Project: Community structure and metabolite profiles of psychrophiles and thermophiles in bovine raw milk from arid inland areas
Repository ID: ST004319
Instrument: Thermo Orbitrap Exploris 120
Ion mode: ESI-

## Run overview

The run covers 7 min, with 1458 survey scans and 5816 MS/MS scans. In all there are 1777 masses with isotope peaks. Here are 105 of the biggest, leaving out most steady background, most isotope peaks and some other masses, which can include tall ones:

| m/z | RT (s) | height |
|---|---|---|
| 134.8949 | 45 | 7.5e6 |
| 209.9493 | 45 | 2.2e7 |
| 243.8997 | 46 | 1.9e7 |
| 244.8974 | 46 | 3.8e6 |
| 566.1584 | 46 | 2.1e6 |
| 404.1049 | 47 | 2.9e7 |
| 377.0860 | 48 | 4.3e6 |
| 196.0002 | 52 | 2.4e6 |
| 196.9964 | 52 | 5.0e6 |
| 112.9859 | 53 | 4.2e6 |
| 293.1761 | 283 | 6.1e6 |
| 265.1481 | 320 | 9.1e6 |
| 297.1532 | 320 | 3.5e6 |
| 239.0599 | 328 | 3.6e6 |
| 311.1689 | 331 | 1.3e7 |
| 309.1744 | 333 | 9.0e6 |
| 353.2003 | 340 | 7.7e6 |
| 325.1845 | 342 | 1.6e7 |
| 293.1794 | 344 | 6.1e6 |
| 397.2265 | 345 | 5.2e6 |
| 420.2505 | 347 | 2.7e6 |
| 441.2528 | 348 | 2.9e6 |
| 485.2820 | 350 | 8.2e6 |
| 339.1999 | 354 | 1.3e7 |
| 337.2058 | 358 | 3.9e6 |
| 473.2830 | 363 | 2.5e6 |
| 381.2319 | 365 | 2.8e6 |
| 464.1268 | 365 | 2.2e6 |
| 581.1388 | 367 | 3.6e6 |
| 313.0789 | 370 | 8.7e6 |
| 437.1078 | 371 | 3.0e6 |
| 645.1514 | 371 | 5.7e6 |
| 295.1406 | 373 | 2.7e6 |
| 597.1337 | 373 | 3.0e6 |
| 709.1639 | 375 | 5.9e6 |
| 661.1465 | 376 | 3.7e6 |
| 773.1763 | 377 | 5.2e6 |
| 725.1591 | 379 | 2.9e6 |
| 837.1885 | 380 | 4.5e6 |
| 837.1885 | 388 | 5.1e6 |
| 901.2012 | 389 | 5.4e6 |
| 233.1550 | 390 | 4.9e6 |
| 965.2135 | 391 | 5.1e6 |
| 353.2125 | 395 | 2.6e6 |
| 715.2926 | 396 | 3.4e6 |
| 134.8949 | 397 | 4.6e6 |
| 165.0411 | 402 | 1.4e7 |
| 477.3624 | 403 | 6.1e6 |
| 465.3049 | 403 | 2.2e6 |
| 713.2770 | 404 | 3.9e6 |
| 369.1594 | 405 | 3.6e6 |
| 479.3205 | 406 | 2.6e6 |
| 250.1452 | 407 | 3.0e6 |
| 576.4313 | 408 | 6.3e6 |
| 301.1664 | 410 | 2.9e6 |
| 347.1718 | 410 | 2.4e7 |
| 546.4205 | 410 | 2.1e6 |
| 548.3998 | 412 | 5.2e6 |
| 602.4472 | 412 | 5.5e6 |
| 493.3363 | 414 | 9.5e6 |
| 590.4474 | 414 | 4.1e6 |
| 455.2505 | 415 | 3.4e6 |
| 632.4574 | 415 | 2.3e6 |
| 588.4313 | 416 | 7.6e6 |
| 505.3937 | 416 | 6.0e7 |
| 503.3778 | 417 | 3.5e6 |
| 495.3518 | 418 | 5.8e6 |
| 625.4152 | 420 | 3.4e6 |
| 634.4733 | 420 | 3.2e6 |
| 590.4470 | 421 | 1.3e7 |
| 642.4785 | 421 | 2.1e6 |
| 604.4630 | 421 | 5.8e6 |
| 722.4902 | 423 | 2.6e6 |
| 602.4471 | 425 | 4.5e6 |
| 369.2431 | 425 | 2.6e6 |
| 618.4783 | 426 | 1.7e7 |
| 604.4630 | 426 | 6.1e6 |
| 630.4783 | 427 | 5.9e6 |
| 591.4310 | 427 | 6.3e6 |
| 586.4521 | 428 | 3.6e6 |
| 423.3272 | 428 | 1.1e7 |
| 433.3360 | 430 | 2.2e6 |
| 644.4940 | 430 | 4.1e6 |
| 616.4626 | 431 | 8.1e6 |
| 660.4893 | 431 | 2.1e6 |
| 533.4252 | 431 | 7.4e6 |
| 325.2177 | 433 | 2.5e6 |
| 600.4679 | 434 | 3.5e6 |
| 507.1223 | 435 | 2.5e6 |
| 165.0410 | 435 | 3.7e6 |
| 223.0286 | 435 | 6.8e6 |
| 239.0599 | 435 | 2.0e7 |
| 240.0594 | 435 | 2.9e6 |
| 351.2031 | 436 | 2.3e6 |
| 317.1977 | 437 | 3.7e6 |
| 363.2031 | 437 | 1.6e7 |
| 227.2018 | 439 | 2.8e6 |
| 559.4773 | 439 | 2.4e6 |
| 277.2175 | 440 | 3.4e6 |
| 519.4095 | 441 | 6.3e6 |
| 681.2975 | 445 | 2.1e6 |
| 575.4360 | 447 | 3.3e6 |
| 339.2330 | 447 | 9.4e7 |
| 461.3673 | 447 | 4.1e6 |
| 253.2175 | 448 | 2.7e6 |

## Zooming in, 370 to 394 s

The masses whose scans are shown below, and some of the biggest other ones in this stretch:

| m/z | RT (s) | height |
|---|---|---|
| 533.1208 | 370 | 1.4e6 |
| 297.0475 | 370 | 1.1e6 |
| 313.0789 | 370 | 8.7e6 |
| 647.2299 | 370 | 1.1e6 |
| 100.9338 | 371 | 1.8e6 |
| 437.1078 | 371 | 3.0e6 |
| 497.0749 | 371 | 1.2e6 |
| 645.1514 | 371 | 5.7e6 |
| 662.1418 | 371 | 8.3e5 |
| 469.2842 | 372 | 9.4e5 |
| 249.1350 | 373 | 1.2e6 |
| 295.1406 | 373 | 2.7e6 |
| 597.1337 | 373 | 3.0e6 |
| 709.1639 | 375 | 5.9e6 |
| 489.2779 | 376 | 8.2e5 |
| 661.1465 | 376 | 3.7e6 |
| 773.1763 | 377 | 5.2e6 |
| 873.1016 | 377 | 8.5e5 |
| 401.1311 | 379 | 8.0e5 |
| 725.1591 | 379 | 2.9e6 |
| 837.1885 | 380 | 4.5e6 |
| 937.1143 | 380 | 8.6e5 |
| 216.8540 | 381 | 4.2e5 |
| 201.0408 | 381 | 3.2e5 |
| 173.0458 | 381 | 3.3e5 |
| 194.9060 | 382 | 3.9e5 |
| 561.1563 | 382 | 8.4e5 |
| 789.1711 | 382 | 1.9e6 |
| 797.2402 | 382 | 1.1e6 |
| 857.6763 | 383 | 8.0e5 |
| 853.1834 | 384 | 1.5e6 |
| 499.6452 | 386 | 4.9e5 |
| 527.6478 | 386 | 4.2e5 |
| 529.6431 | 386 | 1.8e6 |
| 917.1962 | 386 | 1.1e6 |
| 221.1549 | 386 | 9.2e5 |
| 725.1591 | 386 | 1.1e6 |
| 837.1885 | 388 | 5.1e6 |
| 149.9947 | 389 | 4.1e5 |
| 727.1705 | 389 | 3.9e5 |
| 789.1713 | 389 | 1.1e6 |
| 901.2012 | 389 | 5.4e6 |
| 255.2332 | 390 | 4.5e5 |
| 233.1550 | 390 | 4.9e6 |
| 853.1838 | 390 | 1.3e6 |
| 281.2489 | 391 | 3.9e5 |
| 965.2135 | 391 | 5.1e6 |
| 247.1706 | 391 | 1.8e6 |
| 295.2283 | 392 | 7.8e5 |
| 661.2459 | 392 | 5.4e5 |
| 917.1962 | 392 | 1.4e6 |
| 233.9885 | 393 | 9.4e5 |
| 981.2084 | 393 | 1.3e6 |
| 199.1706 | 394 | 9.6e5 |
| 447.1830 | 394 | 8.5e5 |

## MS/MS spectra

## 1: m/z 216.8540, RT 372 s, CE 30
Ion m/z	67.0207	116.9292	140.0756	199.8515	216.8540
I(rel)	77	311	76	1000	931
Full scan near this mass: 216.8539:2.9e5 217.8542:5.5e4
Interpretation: Likely inorganic or metal-containing ion. Confidence 0.65.

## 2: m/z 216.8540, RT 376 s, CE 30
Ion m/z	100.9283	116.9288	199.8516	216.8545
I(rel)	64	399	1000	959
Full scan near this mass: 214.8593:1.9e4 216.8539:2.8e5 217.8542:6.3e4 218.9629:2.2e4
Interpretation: Likely inorganic or metal-containing ion. This scan alone may not settle the call. Confidence 0.78.

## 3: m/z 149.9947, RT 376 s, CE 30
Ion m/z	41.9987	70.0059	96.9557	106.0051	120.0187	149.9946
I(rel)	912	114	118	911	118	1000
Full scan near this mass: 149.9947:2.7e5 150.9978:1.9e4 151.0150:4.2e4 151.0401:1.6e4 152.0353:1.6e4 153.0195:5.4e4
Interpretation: Best ion formula, uncertain: C5N3O3-.

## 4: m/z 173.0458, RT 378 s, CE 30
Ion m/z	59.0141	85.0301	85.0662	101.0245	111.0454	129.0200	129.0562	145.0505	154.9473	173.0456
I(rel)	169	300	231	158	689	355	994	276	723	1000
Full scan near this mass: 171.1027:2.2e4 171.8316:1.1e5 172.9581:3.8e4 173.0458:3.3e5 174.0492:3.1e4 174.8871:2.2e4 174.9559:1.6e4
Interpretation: Likely formula C7H10O5 ([M-H]-, ion C7H9O5-). Confidence 0.99.
Ranked candidates for C7H10O5 [M-H]-:
  2-Oxoheptanedioic acid, O=C(O)CCCCC(=O)C(=O)O (0.30)
  C=C(C(=O)O)C(O)CCC(=O)O (in silico) (0.05)
  2-(2-oxoethyl)pentanedioic acid, O=CCC(CCC(=O)O)C(=O)O (0.04)
  O=C(O)CCC1OC(=O)CC1O (in silico) (0.03)
  something else (0.58)
Peak assignments:
  59.0141 C2H3O2- loss of C5H6O3
  85.0301 C4H5O2- loss of C3H4O3
  85.0662 C5H9O- loss of C2O4
  101.0245 C4H5O3- loss of C3H4O2
  111.0454 C6H7O2- loss of CH2O3
  129.0200 C5H5O4- loss of C2H4O
  129.0562 C6H9O3- loss of CO2
  145.0505 C6H9O4- loss of CO
  173.0456 C7H9O5- (precursor)

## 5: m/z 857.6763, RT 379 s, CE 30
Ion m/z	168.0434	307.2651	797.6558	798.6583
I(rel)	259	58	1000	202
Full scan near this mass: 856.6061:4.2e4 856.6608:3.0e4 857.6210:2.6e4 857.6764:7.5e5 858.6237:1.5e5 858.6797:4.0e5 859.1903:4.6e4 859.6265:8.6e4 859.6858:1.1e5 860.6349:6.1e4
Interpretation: Level 3: SM 42:2;O2 | C47H93N2O6P | [M+HCOO]-.
Peak assignments:
  168.0434 C4H11NO4P-
  307.2651 C20H35O2-
  797.6558 C46H90N2O6P- loss of C2H4O2

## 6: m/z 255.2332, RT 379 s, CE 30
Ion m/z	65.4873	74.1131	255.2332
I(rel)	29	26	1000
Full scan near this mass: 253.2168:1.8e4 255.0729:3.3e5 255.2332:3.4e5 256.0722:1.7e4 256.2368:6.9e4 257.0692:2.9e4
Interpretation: Best ion formula, uncertain: C16H31O2-. This scan alone may not settle the call.

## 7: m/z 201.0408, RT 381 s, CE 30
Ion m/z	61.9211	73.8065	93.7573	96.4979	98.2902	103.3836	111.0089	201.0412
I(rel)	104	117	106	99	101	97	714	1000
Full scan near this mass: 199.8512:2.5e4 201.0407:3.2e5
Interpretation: Ion formula C8H9O6-; adduct and structure open. This scan alone may not settle the call. Confidence 0.94.
Ranked candidates for C8H10O6 [M-H]-:
  [5-(2-hydroxyethyl)-2-oxo-1,3-dioxol-4-yl]methyl acetate, CC(=O)OCc1oc(=O)oc1CCO (0.33)
  2-[2-(2-ethoxy-2-oxoethyl)-3-oxooxiran-2-yl]acetic acid, CCOC(=O)CC1(CC(=O)O)OC1=O (0.11)
  2-(1,2-dihydroxypropyl)-1,3-dioxepine-4,7-dione, CC(O)C(O)C1OC(=O)C=CC(=O)O1 (0.07)
  something else (0.49)
Peak assignments:
  111.0089 C5H3O3- loss of C3H6O3
  201.0412 C8H9O6- (precursor)

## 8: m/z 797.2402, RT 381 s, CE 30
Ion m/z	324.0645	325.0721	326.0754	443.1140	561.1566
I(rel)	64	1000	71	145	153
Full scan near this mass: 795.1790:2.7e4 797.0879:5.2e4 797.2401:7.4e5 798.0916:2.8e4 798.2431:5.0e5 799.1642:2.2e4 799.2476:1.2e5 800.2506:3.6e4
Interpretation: Best ion formula, uncertain: C50H37O10-. Confidence 0.64.
Ranked candidates for C50H38O10 [M-H]-:
  O=C(Cc1ccccc1)Oc1c(OC(=O)Cc2ccccc2)c(-c2ccc(O)cc2)c(OC(=O)Cc2ccccc2)c(OC(=O)Cc2ccccc2)c1-c1ccc(O)cc1 (0.38)
  something else (0.62)
Peak assignments:
  325.0721 C18H13O6-
  443.1140 C26H19O7-
  561.1566 C34H25O8-

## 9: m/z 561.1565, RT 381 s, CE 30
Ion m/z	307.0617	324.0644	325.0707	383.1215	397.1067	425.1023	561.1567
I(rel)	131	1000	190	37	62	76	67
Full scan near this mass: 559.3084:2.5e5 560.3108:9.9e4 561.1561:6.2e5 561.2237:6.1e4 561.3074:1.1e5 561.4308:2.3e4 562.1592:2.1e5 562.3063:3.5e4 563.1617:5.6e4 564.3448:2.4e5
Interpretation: Elutes with scan 8, which has this ion among its fragments, so it may be a piece formed before the scan. Going by this scan only: [M-H]- of C34H26O8; a weak lead is Vialinin A, O=C(Cc1ccccc1)Oc1c(OC(=O)Cc2ccccc2)c(-c2ccc(O)cc2)c(O)c(O)c1-c1ccc(O)cc1 or something close to it. Confidence 0.52. Class: Benzene and substituted derivatives.
Ranked candidates for C34H26O8 [M-H]-:
  Vialinin A, O=C(Cc1ccccc1)Oc1c(OC(=O)Cc2ccccc2)c(-c2ccc(O)cc2)c(O)c(O)c1-c1ccc(O)cc1 (0.37)
  Ganbajunin E, O=C(Cc1ccccc1)Oc1c(O)c(-c2ccc(O)cc2)c(OC(=O)Cc2ccccc2)c(O)c1-c1ccc(O)cc1 (0.09)
  O=C(Cc1ccccc1)Oc1c(O)c(-c2ccc(O)cc2)c(O)c(OC(=O)Cc2ccccc2)c1-c1ccc(O)cc1 (0.07)
  something else (0.47)
Peak assignments:
  307.0617 C18H11O5-
  324.0644 C18H12O6-•
  425.1023 C26H17O6- loss of C8H8O2
  561.1567 C34H25O8- (precursor)

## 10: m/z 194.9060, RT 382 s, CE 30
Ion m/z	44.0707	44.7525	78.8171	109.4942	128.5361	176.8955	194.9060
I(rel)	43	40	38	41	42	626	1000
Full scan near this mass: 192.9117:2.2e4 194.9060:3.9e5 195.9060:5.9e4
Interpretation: Likely inorganic or metal-containing ion. This scan alone may not settle the call. Confidence 0.78.

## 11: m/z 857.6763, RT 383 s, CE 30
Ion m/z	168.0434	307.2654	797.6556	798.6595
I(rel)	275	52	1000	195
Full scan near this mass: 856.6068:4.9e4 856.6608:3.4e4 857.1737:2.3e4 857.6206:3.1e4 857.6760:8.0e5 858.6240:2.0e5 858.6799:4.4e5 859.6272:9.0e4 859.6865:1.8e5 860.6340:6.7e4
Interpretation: [M+HCOO]- of SM 42:2;O2, C47H93N2O6P (rule-based lipid annotation).
Peak assignments:
  168.0434 C4H11NO4P-
  307.2654 C20H35O2-
  797.6556 C46H90N2O6P- loss of C2H4O2

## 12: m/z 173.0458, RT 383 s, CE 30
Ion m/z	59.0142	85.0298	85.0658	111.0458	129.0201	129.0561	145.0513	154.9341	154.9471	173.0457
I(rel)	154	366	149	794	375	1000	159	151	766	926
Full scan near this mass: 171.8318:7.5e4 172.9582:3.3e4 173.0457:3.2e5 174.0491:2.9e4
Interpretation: Likely formula C7H10O5 ([M-H]-, ion C7H9O5-). Confidence 0.98.
Ranked candidates for C7H10O5 [M-H]-:
  2-Oxoheptanedioic acid, O=C(O)CCCCC(=O)C(=O)O (0.30)
  C=C(C(=O)O)C(O)CCC(=O)O (in silico) (0.05)
  2-(2-oxoethyl)pentanedioic acid, O=CCC(CCC(=O)O)C(=O)O (0.04)
  O=C(O)CCC1OC(=O)CC1O (in silico) (0.03)
  something else (0.58)
Peak assignments:
  59.0142 C2H3O2- loss of C5H6O3
  85.0298 C4H5O2- loss of C3H4O3
  85.0658 C5H9O- loss of C2O4
  111.0458 C6H7O2- loss of CH2O3
  129.0201 C5H5O4- loss of C2H4O
  129.0561 C6H9O3- loss of CO2
  145.0513 C6H9O4- loss of CO
  173.0457 C7H9O5- (precursor)

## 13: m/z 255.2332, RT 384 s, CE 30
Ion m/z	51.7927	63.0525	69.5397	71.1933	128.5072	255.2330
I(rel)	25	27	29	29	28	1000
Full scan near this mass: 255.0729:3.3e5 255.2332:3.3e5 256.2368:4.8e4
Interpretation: Best ion formula, uncertain: C16H31O2-. This scan alone may not settle the call. The spectrum may be mixed.

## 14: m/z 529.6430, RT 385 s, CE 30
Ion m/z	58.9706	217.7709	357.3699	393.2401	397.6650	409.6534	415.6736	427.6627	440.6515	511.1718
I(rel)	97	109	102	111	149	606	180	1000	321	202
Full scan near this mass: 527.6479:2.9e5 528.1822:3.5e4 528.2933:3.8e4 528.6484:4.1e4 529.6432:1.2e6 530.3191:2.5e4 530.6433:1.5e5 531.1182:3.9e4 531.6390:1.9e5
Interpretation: Likely inorganic or metal-containing ion. Confidence 0.80.

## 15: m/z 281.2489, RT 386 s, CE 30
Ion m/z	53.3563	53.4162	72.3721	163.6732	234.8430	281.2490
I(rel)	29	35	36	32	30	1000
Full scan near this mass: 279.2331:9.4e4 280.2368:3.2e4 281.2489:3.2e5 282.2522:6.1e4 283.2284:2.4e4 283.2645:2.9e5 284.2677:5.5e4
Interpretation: Ion formula C18H33O2-; adduct and structure open. This scan alone may not settle the call.

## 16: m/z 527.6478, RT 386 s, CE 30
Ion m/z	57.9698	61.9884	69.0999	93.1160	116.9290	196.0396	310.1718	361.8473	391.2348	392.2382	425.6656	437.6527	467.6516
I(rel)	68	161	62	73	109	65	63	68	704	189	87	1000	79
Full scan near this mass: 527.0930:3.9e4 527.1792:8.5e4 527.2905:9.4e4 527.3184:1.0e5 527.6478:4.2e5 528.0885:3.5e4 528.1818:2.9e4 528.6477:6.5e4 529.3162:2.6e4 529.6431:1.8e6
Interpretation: Likely inorganic or metal-containing ion. Confidence 0.80.

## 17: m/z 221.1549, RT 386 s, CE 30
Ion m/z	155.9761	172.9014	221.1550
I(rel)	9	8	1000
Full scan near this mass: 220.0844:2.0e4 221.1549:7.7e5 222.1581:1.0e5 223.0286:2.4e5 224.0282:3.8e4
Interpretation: Best ion formula, uncertain: C14H21O2-. This scan alone may not settle the call.

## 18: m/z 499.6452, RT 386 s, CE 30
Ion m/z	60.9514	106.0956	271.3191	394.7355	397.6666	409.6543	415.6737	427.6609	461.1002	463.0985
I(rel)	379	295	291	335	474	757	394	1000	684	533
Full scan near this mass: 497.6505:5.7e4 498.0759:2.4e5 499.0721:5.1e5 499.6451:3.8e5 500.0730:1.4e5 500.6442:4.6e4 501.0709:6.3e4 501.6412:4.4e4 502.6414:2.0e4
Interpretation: Likely inorganic or metal-containing ion. Confidence 0.80. The spectrum may be mixed.

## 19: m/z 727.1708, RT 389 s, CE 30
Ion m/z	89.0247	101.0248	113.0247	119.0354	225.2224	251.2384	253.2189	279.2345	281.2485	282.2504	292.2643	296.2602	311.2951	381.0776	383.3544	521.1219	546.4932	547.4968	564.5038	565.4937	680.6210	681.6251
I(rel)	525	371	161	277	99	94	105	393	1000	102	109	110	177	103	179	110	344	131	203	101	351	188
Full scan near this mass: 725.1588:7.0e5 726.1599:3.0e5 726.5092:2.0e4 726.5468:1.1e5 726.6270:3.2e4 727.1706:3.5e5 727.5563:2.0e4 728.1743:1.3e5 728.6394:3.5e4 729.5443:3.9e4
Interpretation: Not annotated.

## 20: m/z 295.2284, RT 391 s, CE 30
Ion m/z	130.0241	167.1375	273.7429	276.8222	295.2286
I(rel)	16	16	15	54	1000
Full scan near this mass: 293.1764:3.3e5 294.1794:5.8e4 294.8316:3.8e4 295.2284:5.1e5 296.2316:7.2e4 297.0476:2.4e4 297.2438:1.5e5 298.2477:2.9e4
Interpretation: Best ion formula, uncertain: C18H31O3-.

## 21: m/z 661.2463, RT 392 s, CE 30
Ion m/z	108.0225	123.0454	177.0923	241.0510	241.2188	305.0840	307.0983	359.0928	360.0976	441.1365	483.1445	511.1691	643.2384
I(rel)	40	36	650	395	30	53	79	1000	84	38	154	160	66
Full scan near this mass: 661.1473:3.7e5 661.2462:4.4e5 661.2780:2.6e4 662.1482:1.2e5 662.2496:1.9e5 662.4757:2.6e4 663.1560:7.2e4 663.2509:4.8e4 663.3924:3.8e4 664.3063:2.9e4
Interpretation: Best ion formula, uncertain: C40H37O9-. Confidence 0.84. Class: 2-arylbenzofuran flavonoids.
Ranked candidates for C40H38O9 [M-H]-:
  C=CC(C)(C)c1cc2c(cc1O)OCC(c1cc(-c3oc4cc(O)ccc4c3C(=O)c3cc(C(C)(C)C=C)c(O)cc3O)c(O)cc1O)C2 (0.14)
  something else (0.86)
Peak assignments:
  177.0923 C11H13O2-
  241.0510 C14H9O4-
  305.0840 C19H13O4-
  307.0983 C19H15O4-
  359.0928 C22H15O5-
  483.1445 C29H23O7- loss of C11H14O2
  643.2384 C40H35O8- loss of H2O

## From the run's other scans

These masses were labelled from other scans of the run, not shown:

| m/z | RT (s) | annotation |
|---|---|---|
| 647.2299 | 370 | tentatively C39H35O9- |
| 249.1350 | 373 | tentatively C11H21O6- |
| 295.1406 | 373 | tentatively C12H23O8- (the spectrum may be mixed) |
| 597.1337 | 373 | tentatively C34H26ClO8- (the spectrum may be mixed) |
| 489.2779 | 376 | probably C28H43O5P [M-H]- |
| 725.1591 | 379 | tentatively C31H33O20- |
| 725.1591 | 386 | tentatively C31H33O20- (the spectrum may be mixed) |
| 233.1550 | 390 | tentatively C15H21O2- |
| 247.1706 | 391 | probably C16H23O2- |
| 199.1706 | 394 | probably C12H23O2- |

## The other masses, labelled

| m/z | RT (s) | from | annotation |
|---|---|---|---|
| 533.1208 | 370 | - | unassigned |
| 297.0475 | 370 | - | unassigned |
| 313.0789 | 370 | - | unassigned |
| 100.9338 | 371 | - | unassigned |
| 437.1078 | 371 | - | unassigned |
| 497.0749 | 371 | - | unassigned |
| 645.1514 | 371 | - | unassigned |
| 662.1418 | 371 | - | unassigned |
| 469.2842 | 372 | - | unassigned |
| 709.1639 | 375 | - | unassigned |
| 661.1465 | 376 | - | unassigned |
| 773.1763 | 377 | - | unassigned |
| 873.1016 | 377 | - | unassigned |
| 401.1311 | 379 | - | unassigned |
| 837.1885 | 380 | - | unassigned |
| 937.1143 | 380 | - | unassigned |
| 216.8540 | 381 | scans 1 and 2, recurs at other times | probably an inorganic or metal-containing ion (perhaps background, or a peak's tail) |
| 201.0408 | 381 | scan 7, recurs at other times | probably C8H9O6- (perhaps background, or a peak's tail) |
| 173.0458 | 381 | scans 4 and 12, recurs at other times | probably C7H10O5 [M-H]- (perhaps background, or a peak's tail) |
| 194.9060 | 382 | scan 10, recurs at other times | probably an inorganic or metal-containing ion (perhaps background, or a peak's tail) |
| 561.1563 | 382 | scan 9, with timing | tentatively Vialinin A or an isomer, C34H26O8 [M-H]-, though it may just be an in-source fragment of the molecule that gives 797.2402 (tentatively C50H37O10-) |
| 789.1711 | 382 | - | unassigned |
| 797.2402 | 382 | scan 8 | tentatively C50H37O10- |
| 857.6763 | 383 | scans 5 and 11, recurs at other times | SM 42:2;O2, C47H93N2O6P [M+HCOO]- (perhaps background, or a peak's tail) |
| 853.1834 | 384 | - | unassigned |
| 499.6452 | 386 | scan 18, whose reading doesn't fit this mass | unassigned |
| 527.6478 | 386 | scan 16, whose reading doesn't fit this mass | unassigned |
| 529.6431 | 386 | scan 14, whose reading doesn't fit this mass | unassigned |
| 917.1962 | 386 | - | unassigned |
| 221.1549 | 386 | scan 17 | tentatively C14H21O2- |
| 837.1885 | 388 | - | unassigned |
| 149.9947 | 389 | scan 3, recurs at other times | tentatively C5N3O3- (perhaps background, or a peak's tail) |
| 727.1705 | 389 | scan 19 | unassigned |
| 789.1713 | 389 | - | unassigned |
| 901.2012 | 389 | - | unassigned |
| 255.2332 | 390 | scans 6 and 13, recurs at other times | tentatively C16H31O2- (perhaps background, or a peak's tail) |
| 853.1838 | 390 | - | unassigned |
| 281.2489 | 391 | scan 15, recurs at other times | probably C18H33O2- (perhaps background, or a peak's tail) |
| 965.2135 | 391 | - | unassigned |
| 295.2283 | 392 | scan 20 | tentatively C18H31O3- |
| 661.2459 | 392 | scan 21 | tentatively C40H37O9- |
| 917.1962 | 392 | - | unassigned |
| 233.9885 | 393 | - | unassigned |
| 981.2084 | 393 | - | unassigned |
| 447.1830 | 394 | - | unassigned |